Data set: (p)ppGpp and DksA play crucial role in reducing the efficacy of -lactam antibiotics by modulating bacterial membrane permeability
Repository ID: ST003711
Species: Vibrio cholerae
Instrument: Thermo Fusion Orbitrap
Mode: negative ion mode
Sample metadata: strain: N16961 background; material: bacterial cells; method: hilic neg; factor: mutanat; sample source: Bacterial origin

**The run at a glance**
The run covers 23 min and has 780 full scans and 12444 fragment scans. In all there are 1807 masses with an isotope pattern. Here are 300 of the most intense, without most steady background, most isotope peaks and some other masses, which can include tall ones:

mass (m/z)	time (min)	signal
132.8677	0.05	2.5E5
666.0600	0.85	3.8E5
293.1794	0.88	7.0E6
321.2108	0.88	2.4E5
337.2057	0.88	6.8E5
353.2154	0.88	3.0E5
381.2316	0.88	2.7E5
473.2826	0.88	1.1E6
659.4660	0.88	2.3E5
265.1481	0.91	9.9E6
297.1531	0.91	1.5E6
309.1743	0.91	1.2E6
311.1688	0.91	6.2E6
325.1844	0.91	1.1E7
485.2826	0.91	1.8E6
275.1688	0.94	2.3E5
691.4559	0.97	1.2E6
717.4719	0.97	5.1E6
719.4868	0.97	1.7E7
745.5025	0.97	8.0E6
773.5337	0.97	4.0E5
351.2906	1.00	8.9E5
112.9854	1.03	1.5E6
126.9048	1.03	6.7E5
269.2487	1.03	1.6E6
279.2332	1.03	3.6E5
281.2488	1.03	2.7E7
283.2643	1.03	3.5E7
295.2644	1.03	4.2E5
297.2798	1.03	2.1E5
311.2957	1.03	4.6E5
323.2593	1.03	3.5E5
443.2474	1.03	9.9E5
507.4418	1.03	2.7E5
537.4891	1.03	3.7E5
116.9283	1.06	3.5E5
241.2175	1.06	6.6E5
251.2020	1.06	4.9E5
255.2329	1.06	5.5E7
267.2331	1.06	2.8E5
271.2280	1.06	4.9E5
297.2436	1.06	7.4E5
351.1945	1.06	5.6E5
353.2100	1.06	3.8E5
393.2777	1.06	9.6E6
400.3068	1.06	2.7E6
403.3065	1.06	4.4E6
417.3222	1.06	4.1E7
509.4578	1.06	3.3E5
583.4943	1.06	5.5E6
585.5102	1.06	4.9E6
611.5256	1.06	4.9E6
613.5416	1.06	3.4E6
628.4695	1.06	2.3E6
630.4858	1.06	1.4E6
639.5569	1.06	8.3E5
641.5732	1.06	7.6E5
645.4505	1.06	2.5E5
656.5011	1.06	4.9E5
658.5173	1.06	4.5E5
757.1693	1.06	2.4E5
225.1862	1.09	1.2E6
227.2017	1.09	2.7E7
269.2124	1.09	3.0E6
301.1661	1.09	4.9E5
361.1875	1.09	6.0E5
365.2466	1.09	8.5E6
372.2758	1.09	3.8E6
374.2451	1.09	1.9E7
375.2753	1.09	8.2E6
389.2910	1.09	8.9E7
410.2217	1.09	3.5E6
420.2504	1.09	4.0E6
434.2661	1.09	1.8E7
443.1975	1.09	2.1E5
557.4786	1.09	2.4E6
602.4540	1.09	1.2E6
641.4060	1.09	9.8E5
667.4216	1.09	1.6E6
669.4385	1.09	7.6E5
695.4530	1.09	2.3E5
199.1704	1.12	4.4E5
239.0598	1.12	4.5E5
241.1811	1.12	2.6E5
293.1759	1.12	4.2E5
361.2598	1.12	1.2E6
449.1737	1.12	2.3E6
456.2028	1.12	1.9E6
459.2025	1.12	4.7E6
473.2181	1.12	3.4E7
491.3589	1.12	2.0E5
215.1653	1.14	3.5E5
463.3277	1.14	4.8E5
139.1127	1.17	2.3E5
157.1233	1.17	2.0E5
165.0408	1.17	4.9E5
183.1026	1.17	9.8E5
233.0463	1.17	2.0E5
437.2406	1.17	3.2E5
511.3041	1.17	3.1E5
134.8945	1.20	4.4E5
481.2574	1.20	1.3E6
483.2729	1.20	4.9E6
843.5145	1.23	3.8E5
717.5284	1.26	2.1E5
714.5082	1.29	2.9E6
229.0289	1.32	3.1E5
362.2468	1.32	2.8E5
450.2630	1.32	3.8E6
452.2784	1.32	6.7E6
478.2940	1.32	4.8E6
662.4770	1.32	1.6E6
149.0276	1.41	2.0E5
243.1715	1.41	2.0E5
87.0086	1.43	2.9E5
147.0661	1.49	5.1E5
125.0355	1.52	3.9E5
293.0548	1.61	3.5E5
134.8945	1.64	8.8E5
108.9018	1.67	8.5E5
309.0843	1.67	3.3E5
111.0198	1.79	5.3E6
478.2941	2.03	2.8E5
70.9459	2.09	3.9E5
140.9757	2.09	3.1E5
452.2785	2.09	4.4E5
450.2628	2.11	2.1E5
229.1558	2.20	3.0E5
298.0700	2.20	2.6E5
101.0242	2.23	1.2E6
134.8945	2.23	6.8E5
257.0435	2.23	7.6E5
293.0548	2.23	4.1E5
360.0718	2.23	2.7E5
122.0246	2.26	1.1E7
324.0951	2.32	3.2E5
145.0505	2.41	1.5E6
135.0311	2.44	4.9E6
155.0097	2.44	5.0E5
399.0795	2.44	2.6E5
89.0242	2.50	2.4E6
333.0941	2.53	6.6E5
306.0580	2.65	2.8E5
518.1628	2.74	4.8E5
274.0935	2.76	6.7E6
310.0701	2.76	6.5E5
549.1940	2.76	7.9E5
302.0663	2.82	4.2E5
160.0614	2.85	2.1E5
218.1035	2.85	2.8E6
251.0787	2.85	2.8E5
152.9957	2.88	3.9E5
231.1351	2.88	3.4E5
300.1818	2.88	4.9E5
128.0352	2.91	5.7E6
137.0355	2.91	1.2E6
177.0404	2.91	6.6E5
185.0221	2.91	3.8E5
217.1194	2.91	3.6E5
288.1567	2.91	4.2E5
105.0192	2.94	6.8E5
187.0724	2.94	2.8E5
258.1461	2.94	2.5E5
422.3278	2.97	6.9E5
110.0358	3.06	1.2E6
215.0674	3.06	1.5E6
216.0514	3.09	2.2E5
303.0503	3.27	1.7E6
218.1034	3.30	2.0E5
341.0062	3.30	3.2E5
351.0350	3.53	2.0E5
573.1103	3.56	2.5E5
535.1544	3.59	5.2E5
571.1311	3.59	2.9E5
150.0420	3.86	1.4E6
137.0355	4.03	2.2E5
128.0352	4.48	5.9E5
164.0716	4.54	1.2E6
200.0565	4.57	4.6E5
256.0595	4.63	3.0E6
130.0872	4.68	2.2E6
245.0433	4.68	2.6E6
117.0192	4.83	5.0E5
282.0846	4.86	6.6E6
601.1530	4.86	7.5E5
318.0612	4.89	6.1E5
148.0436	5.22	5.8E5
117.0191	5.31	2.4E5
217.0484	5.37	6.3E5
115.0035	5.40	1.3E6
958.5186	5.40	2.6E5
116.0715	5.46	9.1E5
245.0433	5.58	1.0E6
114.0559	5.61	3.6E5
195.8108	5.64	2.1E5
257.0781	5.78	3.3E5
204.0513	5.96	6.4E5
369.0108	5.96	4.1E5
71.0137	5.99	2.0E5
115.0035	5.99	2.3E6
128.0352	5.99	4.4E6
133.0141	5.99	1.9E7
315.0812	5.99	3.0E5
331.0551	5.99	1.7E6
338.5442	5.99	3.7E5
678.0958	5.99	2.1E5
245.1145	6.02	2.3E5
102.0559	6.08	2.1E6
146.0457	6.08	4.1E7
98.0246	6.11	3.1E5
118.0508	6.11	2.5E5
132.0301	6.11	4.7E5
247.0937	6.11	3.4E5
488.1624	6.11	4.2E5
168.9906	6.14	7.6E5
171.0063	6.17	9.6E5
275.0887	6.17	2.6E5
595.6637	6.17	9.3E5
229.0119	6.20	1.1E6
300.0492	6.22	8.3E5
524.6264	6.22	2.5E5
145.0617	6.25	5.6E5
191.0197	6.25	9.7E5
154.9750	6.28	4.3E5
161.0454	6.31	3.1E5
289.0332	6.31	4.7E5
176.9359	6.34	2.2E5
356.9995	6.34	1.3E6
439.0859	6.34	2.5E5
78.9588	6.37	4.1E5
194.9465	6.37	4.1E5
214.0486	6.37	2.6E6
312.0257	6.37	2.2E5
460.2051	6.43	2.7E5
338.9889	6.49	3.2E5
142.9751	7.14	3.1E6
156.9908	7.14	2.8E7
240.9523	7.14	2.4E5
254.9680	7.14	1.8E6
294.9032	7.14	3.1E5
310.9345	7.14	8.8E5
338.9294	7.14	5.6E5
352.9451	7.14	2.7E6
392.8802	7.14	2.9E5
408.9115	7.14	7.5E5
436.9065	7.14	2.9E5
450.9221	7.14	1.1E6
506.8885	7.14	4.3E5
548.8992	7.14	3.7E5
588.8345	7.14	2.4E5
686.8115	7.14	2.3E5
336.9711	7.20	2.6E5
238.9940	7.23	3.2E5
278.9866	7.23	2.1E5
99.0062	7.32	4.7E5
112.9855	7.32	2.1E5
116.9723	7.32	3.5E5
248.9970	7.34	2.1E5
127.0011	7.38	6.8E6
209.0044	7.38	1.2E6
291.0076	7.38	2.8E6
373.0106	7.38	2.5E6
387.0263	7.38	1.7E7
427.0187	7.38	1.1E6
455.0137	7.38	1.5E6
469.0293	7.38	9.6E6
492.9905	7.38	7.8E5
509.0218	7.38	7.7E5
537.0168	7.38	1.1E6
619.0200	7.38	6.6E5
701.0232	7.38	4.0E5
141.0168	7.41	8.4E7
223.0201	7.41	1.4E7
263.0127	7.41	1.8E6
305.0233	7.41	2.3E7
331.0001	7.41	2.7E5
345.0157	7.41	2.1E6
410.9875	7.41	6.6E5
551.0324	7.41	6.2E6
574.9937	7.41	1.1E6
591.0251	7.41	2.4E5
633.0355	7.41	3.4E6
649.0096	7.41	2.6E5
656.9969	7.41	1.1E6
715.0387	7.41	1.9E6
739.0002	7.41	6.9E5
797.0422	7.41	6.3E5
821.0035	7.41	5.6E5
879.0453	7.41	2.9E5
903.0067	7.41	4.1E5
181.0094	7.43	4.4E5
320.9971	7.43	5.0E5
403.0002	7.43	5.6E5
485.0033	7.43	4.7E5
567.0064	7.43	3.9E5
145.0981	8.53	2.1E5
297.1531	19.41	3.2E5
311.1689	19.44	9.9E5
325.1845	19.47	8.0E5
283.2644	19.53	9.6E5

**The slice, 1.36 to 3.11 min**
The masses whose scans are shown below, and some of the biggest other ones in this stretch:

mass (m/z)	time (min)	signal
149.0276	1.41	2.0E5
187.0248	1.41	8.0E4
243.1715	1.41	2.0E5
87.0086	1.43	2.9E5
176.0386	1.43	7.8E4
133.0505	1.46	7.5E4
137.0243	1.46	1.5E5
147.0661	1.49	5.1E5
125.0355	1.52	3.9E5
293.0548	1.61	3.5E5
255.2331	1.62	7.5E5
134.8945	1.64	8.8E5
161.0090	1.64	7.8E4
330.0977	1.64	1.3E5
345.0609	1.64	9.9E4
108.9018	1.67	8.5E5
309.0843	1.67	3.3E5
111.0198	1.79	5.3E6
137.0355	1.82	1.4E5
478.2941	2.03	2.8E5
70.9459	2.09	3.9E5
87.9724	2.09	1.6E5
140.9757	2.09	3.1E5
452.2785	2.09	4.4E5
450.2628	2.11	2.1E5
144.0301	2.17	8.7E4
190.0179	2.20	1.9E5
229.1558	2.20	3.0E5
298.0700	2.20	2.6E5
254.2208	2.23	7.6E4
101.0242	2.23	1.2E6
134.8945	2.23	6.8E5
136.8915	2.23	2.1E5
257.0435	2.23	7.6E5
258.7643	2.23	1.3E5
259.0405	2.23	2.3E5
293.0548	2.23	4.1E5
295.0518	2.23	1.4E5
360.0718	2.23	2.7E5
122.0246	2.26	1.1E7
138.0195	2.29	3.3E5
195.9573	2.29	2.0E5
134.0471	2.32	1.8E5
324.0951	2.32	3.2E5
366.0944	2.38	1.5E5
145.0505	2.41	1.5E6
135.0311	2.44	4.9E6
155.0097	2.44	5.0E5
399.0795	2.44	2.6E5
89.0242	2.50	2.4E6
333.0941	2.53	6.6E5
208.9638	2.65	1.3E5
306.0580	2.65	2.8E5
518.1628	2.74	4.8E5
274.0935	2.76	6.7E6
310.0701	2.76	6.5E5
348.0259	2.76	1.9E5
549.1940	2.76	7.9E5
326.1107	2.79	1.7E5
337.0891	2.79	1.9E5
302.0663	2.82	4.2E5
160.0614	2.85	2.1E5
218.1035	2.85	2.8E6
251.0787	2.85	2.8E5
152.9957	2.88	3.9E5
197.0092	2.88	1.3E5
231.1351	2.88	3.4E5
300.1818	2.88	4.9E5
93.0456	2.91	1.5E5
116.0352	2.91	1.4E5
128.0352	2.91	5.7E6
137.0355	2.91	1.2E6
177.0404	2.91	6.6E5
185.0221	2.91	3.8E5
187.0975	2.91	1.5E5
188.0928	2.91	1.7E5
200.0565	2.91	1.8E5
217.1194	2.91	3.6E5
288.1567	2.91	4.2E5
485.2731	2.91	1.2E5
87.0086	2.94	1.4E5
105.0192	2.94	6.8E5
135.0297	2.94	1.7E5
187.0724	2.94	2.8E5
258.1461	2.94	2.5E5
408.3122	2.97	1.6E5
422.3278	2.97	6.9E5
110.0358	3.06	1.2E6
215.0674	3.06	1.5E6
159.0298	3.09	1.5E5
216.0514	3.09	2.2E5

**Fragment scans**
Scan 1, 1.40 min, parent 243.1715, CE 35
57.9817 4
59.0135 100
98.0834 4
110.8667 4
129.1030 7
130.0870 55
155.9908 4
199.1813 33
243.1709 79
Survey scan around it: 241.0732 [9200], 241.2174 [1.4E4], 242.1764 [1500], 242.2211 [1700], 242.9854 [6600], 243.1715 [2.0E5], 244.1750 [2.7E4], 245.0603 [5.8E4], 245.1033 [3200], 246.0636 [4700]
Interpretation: The ion is C12H23N2O3-.
Peaks:
59.0135 C2H3O2-
129.1030 C6H13N2O-
130.0870 C6H12NO2-
199.1813 C11H23N2O- (CO2 lost)
243.1709 C12H23N2O3- (precursor)

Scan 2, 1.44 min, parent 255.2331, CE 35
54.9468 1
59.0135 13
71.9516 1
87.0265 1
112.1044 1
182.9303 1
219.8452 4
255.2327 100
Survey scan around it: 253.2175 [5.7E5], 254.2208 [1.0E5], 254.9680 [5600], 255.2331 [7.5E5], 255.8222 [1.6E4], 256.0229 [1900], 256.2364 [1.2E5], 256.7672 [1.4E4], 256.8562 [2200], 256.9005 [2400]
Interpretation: The ion is C16H31O2-. May be an in-source fragment.
Peaks:
59.0135 C2H3O2-
255.2327 C16H31O2- (precursor)

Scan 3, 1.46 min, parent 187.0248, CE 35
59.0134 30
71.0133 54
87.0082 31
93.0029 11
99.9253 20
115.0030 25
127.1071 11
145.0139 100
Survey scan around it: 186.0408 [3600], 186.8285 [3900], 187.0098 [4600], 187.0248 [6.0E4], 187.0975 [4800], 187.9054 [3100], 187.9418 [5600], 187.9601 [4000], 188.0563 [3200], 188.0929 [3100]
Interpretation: The ion is C7H7O6-.
Peaks:
59.0134 C2H3O2-
71.0133 C3H3O2-
87.0082 C3H3O3-
115.0030 C4H3O4- (C3H4O2 lost)
145.0139 C5H5O5- (C2H2O lost)

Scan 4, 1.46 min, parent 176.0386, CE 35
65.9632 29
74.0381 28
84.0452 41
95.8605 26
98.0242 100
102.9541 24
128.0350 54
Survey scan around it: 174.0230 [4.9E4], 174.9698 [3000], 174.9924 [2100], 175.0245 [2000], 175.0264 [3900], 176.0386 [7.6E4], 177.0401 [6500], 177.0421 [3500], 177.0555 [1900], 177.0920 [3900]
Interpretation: The ion is C6H10NO3S-. Class: Carboxylic acids and derivatives.
Peaks:
84.0452 C4H6NO- (C2H4O2S lost)
98.0242 C4H4NO2- (C2H6OS lost)
128.0350 C5H6NO3- (CH4S lost)

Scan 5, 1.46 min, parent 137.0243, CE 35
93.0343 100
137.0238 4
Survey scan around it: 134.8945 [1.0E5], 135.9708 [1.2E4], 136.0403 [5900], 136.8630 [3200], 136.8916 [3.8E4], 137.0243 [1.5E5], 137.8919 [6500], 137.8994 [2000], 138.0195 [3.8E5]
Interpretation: Ion C7H5O3-, likely [M-H]- of C7H6O3; structure open.
Structure candidates for C7H6O3 [M-H]-, most likely first:
Salicylic acid, O=C(O)c1ccccc1O, p=0.26
3-(furan-3-yl)prop-2-enoic acid, O=C(O)C=Cc1ccoc1, p=0.06
4-Hydroxybenzoic acid, O=C(O)c1ccc(O)cc1, p=0.06
not listed, p=0.62
Peaks:
93.0343 C6H5O- (CO2 lost)
137.0238 C7H5O3- (precursor)

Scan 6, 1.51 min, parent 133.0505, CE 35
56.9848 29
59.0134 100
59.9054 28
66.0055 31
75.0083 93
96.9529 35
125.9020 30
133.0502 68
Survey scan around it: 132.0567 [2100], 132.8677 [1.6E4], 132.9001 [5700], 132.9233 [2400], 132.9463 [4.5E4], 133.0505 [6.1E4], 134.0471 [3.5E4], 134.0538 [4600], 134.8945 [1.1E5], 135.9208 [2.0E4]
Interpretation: The ion is C5H9O4-.
Peaks:
59.0134 C2H3O2- (C3H6O2 lost)
75.0083 C2H3O3- (C3H6O lost)
133.0502 C5H9O4- (precursor)

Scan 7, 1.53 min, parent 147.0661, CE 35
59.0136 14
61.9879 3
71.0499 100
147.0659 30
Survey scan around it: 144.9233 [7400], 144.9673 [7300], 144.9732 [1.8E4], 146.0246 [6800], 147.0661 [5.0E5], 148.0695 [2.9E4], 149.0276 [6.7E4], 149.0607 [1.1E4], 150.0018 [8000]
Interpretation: The ion is C6H11O4-.
Peaks:
59.0136 C2H3O2- (C4H8O2 lost)
71.0499 C4H7O- (C2H4O3 lost)
147.0659 C6H11O4- (precursor)

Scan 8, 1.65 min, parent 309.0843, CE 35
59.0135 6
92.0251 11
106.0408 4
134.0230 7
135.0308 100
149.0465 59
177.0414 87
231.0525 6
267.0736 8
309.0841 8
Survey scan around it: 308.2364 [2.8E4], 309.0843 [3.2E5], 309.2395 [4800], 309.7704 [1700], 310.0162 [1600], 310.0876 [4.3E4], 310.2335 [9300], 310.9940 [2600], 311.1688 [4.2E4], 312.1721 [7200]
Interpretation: The ion is C12H13N4O6-.
Peaks:
59.0135 C2H3O2-
92.0251 C4H2N3-
106.0408 C5H4N3-
135.0308 C5H3N4O-
149.0465 C6H5N4O-
177.0414 C7H5N4O2-
231.0525 C10H7N4O3- (C2H6O3 lost)
309.0841 C12H13N4O6- (precursor)

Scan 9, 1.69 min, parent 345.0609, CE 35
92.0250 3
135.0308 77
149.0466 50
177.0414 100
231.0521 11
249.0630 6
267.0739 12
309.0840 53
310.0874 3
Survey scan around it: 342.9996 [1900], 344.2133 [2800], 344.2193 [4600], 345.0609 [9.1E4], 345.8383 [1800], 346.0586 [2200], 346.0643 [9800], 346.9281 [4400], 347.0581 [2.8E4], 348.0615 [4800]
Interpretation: Ion C12H14ClN4O6-, likely [M+Cl]- of C12H14N4O6; structure open.
Structure candidates for C12H14N4O6 [M+Cl]-, most likely first:
CC(=O)OCC1OC(n2cnc3c(=O)[nH]cnc32)C(O)C1O, p=0.10
not listed, p=0.90
Peaks:
135.0308 C5H3N4O-
149.0466 C6H5N4O-
177.0414 C7H5N4O2-
231.0521 C10H7N4O3-
309.0840 C12H13N4O6- (HCl lost)

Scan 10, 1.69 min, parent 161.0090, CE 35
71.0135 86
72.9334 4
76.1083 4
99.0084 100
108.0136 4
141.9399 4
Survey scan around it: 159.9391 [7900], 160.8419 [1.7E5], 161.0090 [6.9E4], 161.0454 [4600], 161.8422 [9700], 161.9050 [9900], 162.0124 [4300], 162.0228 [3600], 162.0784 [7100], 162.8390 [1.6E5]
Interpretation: The ion is C5H5O6-.
Peaks:
71.0135 C3H3O2- (C2H2O4 lost)
99.0084 C4H3O3- (CH2O3 lost)

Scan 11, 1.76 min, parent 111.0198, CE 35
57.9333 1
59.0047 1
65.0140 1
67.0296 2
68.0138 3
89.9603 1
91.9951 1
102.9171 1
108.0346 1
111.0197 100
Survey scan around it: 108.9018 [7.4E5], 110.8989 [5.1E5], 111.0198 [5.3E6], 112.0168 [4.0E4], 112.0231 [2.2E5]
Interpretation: The ion is C4H3N2O2-.
Peaks:
65.0140 C3HN2- (CH2O2 lost)
67.0296 C3H3N2- (CO2 lost)
68.0138 C3H2NO- (HNCO lost)
111.0197 C4H3N2O2- (precursor)

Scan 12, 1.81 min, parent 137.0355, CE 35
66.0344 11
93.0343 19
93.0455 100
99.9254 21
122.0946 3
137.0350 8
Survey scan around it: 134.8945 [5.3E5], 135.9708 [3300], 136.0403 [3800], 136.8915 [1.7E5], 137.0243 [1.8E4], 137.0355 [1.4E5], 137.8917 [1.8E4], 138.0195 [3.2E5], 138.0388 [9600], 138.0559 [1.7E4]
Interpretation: Ion C6H5N2O2-, likely [M-H]- of C6H6N2O2; structure open.
Structure candidates for C6H6N2O2 [M-H]-, most likely first:
Urocanic acid, O=C(O)C=Cc1cnc[nH]1, p=0.11
2-aminonicotinic acid, Nc1ncccc1C(=O)O, p=0.08
not listed, p=0.81
Peaks:
66.0344 C4H4N- (C2HNO2 lost)
93.0455 C5H5N2- (CO2 lost)
137.0350 C6H5N2O2- (precursor)

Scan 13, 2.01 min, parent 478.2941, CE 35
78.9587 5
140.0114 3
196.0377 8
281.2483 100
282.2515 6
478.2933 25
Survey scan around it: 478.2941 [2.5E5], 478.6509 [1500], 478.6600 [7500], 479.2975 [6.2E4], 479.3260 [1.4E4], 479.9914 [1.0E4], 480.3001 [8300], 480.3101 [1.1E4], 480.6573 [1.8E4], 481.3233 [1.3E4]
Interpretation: Level 3: LPE 18:1 | C23H46NO7P | [M-H]-. The chain is known only by its carbons and double bonds.
Peaks:
78.9587 O3P-
196.0377 C5H11NO5P-
281.2483 C18H33O2-
478.2933 C23H45NO7P- (precursor)

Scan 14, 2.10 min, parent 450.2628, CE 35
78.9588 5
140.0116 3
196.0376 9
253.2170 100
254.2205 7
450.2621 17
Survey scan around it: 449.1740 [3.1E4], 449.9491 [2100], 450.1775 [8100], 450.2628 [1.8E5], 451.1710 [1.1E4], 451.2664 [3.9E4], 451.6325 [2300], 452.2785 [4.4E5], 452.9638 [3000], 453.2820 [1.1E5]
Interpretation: Level 3: LPE 16:1 | C21H42NO7P | [M-H]-. The chain is known only by its carbons and double bonds.
Peaks:
78.9588 O3P-
196.0376 C5H11NO5P-
253.2170 C16H29O2-
450.2621 C21H41NO7P- (precursor)

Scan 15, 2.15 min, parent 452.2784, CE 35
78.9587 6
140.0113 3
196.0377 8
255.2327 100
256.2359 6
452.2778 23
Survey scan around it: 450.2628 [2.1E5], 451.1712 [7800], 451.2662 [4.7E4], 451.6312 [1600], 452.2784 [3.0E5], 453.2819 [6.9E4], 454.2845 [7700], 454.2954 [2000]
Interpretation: Lipid: LPE 16:0 (C21H44NO7P, [M-H]-). The spectrum gives chain length, not branching or attachment site.
Peaks:
78.9587 O3P-
196.0377 C5H11NO5P-
255.2327 C16H31O2-
452.2778 C21H43NO7P- (precursor)

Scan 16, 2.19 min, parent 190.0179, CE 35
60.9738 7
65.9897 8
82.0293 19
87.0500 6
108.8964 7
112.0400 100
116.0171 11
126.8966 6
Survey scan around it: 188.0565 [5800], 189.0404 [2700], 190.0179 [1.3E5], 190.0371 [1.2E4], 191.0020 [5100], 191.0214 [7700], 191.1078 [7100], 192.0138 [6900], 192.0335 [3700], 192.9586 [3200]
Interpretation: Ion C6H8NO4S-, likely [M-H]- of C6H9NO4S; structure open. Class: Carboxylic acids and derivatives.
Structure candidates for C6H9NO4S [M-H]-, most likely first:
O=C(O)C(CS)NC(=O)C1CO1 (in silico), p=0.09
2-methyl-1,3-thiazolidine-2,4-dicarboxylic acid, CC1(C(=O)O)NC(C(=O)O)CS1, p=0.05
2-(2-hydroxyacetyl)-1,3-thiazolidine-4-carboxylic acid, O=C(O)C1CSC(C(=O)CO)N1, p=0.03
O=C(O)C1CSC(CO)C(=O)N1 (in silico), p=0.03
not listed, p=0.80
Peaks:
82.0293 C4H4NO-
112.0400 C5H6NO2- (CH2O2S lost)
116.0171 C4H6NOS- (C2H2O3 lost)

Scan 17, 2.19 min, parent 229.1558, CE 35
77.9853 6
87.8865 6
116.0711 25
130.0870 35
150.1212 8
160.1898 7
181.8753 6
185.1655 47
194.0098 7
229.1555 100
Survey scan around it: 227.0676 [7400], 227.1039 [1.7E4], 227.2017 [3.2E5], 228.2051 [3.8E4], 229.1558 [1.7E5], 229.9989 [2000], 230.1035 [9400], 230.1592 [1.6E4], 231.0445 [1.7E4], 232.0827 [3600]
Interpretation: Ion C11H21N2O3-, likely [M-H]- of C11H22N2O3; structure open. Class: Carboxylic acids and derivatives.
Structure candidates for C11H22N2O3 [M-H]-, most likely first:
Valylleucine, CC(C)CC(NC(=O)C(N)C(C)C)C(=O)O, p=0.24
ValylIsoleucine, CCC(C)C(NC(=O)C(N)C(C)C)C(=O)O, p=0.15
Leucylvaline, CC(C)CC(N)C(=O)NC(C(=O)O)C(C)C, p=0.03
not listed, p=0.58
Peaks:
116.0711 C5H10NO2-
130.0870 C6H12NO2- (C5H9NO lost)
185.1655 C10H21N2O- (CO2 lost)
229.1555 C11H21N2O3- (precursor)

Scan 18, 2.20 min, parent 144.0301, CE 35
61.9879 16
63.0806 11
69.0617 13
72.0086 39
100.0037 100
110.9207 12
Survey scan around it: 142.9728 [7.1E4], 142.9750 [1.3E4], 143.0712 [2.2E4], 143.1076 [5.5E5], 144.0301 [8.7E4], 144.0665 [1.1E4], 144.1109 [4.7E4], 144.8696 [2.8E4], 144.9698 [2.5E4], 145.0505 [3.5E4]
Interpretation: The ion is C5H6NO4-.
Peaks:
72.0086 C2H2NO2- (C3H4O2 lost)
100.0037 C3H2NO3- (C2H4O lost)

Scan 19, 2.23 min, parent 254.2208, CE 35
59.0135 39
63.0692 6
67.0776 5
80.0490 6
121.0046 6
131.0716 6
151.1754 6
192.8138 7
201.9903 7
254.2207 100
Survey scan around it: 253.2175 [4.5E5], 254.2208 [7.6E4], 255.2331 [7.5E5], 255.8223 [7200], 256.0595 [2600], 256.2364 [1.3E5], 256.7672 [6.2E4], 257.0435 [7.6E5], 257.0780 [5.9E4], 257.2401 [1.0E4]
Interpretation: Tentative composition C16H29O2-. The selected precursor is its M+1 isotope peak.

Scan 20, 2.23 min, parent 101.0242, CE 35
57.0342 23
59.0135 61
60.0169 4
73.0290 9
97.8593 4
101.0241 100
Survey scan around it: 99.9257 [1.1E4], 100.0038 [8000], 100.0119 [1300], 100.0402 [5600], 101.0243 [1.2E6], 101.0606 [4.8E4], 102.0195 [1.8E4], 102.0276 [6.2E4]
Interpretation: The ion is C4H5O3-.
Peaks:
57.0342 C3H5O- (CO2 lost)
59.0135 C2H3O2- (C2H2O lost)
73.0290 C3H5O2- (CO lost)
101.0241 C4H5O3- (precursor)

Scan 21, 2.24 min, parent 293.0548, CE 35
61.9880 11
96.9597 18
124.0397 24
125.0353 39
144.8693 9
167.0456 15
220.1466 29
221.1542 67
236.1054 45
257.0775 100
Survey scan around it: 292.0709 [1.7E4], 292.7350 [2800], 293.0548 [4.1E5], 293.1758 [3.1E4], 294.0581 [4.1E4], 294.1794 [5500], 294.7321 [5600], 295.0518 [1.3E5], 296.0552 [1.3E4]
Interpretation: The ion is C10H14ClN2O6-.
Peaks:
124.0397 C6H6NO2-
125.0353 C5H5N2O2-
167.0456 C7H7N2O3-
257.0775 C10H13N2O6- (HCl lost)

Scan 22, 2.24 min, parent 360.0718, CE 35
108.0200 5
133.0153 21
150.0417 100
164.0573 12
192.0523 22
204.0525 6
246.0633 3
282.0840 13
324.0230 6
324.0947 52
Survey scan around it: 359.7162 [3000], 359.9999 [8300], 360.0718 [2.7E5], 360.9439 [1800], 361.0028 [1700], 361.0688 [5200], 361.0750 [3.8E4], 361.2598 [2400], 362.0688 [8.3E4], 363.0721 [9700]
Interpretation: Ion C12H15ClN5O6-, likely [M+Cl]- of C12H15N5O6; structure open. Class: Purine nucleosides.
Structure candidates for C12H15N5O6 [M+Cl]-, most likely first:
CC(=O)OCC1OC(n2cnc3c(=O)[nH]c(N)nc32)C(O)C1O, p=0.18
CC(=O)Nc1nc2c(ncn2C2OC(CO)C(O)C2O)c(=O)[nH]1, p=0.06
not listed, p=0.76
Peaks:
108.0200 C4H2N3O-
150.0417 C5H4N5O-
164.0573 C6H6N5O-
192.0523 C7H6N5O2-
204.0525 C8H6N5O2-
282.0840 C10H12N5O5- (C2H3ClO lost)
324.0947 C12H14N5O6- (HCl lost)

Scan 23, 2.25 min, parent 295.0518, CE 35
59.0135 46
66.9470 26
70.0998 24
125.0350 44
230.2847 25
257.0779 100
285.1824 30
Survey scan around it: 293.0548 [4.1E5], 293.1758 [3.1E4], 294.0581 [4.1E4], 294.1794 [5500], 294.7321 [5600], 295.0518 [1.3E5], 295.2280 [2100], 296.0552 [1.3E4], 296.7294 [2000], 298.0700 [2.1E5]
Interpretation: Tentatively 5-Methyluridine, Cc1cn(C2OC(CO)C(O)C2O)c(=O)[nH]c1=O or a related isomer (C10H14N2O6, [M+Cl]-). The selected precursor is its M+2 isotope peak.

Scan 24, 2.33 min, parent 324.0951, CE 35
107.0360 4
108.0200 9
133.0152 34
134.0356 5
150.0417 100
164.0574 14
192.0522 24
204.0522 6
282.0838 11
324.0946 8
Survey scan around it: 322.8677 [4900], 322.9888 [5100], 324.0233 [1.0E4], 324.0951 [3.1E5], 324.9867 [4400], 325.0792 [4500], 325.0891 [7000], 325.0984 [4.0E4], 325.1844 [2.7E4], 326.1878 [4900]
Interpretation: The ion is C12H14N5O6-. Class: Purine nucleosides.
Peaks:
107.0360 C4H3N4-
108.0200 C4H2N3O-
134.0356 C6H4N3O-
150.0417 C5H4N5O-
164.0574 C6H6N5O-
192.0522 C7H6N5O2-
204.0522 C8H6N5O2-
282.0838 C10H12N5O5- (C2H2O lost)
324.0946 C12H14N5O6- (precursor)

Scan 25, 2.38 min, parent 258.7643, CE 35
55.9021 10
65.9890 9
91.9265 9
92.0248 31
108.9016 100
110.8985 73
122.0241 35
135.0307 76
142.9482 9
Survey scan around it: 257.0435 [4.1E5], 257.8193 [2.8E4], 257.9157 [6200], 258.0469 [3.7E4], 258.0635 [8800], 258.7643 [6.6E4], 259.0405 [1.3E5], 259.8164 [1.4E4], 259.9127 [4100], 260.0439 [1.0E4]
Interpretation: Unknown. The spectrum may be mixed.

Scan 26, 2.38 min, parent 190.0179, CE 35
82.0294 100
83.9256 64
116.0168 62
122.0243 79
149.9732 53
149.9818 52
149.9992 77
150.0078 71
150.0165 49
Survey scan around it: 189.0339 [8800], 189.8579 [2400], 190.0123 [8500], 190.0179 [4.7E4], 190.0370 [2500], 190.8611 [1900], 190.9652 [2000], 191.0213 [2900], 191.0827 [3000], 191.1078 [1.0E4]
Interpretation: Tentative composition C6H8NO4S-. This scan alone may not settle the call.
Peaks:
82.0294 C4H4NO-
116.0168 C4H6NOS- (C2H2O3 lost)
122.0243 C6H4NO2-

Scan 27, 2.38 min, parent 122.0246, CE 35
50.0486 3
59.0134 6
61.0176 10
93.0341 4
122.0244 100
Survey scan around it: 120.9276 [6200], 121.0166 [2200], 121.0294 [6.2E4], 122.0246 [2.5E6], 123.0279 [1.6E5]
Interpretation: The ion is C6H4NO2-. This scan alone may not settle the call.

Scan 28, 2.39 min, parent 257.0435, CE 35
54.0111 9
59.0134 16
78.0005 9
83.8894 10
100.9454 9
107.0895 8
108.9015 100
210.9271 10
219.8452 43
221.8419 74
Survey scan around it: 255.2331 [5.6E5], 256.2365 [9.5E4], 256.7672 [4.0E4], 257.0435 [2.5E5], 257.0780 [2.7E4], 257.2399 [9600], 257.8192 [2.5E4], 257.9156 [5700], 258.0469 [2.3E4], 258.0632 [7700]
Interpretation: Likely inorganic or metal-containing ion.

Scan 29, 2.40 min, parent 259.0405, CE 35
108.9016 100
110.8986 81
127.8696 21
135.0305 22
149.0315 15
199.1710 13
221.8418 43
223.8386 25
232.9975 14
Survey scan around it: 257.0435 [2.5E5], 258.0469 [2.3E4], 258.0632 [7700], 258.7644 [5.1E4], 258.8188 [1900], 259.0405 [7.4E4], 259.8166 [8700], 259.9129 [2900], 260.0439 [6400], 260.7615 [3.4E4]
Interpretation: Likely inorganic or metal-containing ion.

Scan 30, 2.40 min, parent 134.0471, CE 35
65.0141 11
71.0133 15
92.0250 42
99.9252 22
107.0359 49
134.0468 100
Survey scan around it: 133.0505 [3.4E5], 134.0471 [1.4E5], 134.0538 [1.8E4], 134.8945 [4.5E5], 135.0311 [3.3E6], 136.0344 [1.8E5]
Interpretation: Likely Adenine, Nc1nc[nH]c2ncnc1-2 (C5H5N5, [M-H]-).
Structure candidates for C5H5N5 [M-H]-, most likely first:
Adenine, Nc1nc[nH]c2ncnc1-2, p=0.74
not listed, p=0.26
Peaks:
65.0141 C3HN2- (C2H3N3 lost)
92.0250 C4H2N3- (CH2N2 lost)
107.0359 C4H3N4- (HCN lost)
134.0468 C5H4N5- (precursor)

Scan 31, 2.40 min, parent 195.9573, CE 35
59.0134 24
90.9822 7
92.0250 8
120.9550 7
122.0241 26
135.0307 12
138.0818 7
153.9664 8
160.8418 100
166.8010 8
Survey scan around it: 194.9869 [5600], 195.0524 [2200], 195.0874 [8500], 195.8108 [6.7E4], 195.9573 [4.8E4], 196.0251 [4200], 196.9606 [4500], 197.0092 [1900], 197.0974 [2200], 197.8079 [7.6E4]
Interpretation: No annotation. The spectrum may be mixed.

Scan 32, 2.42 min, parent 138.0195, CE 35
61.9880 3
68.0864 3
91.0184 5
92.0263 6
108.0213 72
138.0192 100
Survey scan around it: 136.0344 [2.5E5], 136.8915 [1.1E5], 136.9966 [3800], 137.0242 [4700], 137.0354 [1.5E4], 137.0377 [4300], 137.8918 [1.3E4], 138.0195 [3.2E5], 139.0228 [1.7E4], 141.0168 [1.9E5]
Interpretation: Ion C6H4NO3-, likely [M-H]- of C6H5NO3; structure open.

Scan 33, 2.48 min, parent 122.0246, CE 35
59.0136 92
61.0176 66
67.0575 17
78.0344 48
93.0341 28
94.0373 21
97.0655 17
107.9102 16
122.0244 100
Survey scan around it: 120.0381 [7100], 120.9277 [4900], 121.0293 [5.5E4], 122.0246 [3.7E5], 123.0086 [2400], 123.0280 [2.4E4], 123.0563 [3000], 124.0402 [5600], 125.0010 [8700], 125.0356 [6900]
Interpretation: Ion C6H4NO2-, likely [M-H]- of C6H5NO2; structure open.

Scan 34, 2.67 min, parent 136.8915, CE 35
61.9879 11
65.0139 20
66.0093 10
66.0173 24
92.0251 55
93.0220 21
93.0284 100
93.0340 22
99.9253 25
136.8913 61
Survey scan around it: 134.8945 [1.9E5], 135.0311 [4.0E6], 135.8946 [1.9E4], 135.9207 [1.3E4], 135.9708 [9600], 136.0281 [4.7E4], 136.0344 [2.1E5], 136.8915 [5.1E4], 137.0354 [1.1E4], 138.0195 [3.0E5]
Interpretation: Unassigned.

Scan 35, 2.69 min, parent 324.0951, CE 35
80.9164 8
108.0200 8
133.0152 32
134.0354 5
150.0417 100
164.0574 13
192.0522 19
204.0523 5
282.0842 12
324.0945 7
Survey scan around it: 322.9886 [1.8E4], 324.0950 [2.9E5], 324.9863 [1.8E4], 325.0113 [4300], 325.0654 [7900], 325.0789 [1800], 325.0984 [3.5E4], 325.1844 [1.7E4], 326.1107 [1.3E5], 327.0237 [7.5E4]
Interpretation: Ion C12H14N5O6-, likely [M-H]- of C12H15N5O6; structure open. Class: Purine nucleosides.
Structure candidates for C12H15N5O6 [M-H]-, most likely first:
CC(=O)NC1=NC(=O)C2N=CN(C3OC(CO)C(O)C3O)C2=N1, p=0.24
CC(=O)OCC1OC(n2cnc3c(=O)[nH]c(N)nc32)C(O)C1O, p=0.04
not listed, p=0.72
Peaks:
108.0200 C4H2N3O-
134.0354 C6H4N3O-
150.0417 C5H4N5O-
164.0574 C6H6N5O-
192.0522 C7H6N5O2-
204.0523 C8H6N5O2-
282.0842 C10H12N5O5- (C2H2O lost)
324.0945 C12H14N5O6- (precursor)

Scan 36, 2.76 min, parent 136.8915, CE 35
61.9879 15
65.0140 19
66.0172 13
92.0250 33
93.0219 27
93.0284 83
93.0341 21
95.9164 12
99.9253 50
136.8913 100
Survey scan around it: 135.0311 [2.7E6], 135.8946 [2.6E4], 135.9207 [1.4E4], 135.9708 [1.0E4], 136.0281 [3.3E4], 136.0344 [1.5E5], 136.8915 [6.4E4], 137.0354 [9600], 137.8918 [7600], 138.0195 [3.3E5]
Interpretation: Unassigned.

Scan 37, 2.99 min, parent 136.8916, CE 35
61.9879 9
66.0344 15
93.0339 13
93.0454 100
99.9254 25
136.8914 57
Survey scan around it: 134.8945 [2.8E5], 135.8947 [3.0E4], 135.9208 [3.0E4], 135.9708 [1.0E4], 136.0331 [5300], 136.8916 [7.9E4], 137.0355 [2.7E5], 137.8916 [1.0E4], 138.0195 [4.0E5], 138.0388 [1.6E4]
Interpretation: Unknown. The spectrum may be mixed.

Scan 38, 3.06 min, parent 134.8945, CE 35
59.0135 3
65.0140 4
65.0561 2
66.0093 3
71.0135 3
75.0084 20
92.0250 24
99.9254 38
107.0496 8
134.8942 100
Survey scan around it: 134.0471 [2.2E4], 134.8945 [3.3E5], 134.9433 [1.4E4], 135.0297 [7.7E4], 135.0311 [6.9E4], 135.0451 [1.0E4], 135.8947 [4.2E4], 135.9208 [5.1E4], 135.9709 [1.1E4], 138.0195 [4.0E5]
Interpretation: Not annotated.

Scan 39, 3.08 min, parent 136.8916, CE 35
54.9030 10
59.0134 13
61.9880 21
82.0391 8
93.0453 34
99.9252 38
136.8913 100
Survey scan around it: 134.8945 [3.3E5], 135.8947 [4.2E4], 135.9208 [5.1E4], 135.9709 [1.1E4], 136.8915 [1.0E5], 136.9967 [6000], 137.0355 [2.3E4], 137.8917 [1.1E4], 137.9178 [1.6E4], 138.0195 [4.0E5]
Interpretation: No annotation.

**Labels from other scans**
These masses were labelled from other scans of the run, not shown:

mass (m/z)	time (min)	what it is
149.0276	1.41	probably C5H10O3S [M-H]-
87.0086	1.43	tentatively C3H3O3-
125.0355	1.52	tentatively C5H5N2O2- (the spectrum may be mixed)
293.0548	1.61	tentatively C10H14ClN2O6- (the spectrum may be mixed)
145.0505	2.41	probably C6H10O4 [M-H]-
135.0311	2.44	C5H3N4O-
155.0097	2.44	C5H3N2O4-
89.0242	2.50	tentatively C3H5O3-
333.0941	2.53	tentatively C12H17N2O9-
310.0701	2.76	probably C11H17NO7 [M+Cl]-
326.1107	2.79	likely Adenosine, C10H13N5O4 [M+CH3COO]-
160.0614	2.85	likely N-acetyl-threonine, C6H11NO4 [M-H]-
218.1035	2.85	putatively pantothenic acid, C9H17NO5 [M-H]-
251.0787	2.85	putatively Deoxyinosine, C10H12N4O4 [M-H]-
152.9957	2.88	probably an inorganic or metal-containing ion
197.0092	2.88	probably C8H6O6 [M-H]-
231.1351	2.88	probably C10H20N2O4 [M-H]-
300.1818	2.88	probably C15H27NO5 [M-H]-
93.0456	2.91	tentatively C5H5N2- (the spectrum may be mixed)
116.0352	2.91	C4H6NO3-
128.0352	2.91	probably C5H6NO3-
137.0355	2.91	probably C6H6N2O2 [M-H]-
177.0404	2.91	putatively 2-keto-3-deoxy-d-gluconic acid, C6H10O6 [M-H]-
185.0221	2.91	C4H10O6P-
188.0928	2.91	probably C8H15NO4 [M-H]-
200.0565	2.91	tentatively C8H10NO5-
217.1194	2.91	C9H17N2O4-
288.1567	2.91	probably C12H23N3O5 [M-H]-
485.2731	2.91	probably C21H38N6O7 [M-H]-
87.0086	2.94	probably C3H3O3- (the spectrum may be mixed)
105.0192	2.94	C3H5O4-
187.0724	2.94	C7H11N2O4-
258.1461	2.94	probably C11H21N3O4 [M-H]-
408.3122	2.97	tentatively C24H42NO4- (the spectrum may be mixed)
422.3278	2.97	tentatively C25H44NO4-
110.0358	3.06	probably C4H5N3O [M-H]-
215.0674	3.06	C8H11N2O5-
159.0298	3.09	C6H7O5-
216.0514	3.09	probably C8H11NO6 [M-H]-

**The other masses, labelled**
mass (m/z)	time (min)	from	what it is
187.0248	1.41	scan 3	C7H7O6-
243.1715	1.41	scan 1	C12H23N2O3-
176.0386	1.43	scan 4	C6H10NO3S-
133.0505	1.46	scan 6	C5H9O4-
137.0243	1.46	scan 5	probably C7H6O3 [M-H]-
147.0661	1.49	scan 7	C6H11O4-
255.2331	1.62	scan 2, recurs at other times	C16H31O2- (perhaps background, or a peak's tail)
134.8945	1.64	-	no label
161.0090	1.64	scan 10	C5H5O6-
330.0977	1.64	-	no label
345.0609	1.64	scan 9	probably C12H14N4O6 [M+Cl]-
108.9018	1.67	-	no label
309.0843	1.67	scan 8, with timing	probably [M-H]- of the molecule that gives 345.0609 (C12H14N4O6)
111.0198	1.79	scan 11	C4H3N2O2-
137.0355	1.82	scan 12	probably C6H6N2O2 [M-H]-
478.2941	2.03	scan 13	LPE 18:1, C23H46NO7P [M-H]-
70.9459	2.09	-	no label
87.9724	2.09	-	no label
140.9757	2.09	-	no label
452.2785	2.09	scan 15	LPE 16:0, C21H44NO7P [M-H]-
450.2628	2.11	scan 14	LPE 16:1, C21H42NO7P [M-H]-
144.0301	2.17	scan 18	C5H6NO4-
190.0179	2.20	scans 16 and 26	probably C6H9NO4S [M-H]-
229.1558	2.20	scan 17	probably C11H22N2O3 [M-H]-
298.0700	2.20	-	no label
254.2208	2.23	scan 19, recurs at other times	perhaps an isotope peak of C16H29O2- (perhaps background, or a peak's tail)
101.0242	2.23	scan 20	C4H5O3-
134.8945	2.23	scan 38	no label
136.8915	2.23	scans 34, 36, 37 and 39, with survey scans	probably an isotope peak of 134.8945
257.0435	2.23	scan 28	probably an inorganic or metal-containing ion
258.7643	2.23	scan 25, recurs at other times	no label (perhaps background, or a peak's tail)
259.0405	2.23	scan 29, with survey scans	probably an isotope peak of 257.0435
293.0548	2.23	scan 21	C10H14ClN2O6-
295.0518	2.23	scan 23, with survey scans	probably an isotope peak of 293.0548
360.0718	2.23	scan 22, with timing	probably [M+Cl]- of the molecule that gives 324.0951 (C12H15N5O6)
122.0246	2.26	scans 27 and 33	probably C6H5NO2 [M-H]-
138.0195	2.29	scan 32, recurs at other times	probably C6H5NO3 [M-H]- (perhaps background, or a peak's tail)
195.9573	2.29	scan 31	no label
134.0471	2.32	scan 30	likely Adenine, C5H5N5 [M-H]-
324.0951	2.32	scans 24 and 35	probably C12H15N5O6 [M-H]-
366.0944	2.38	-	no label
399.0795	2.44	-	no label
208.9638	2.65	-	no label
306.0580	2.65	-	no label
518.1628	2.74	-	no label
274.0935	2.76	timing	probably [M-H]- of the molecule that gives 310.0701 (C11H17NO7)
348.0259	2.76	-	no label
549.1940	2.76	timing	probably [2M-H]- of the molecule that gives 310.0701 (C11H17NO7)
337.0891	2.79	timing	probably [M+NO3]- of the molecule that gives 310.0701 (C11H17NO7)
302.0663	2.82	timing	probably [M+Cl]- of the molecule that gives 326.1107 (likely Adenosine)
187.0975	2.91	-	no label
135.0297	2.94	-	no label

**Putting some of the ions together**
- At 1.64 min, 2 masses probably come from one molecule, C12H14N4O6: 345.0609 [M+Cl]- and 309.0843 [M-H]-.
- At 2.32 min, 2 masses probably come from one molecule, C12H15N5O6: 324.0951 [M-H]- and 360.0718 [M+Cl]-.
- At 2.76 min, 4 masses probably come from one molecule, C11H17NO7: 310.0701 [M+Cl]-, 274.0935 [M-H]-, 337.0891 [M+NO3]- and 549.1940 [2M-H]-.
- At 2.79 min, 2 masses probably come from one molecule, likely Adenosine (C10H13N5O4): 326.1107 [M+CH3COO]- and 302.0663 [M+Cl]-.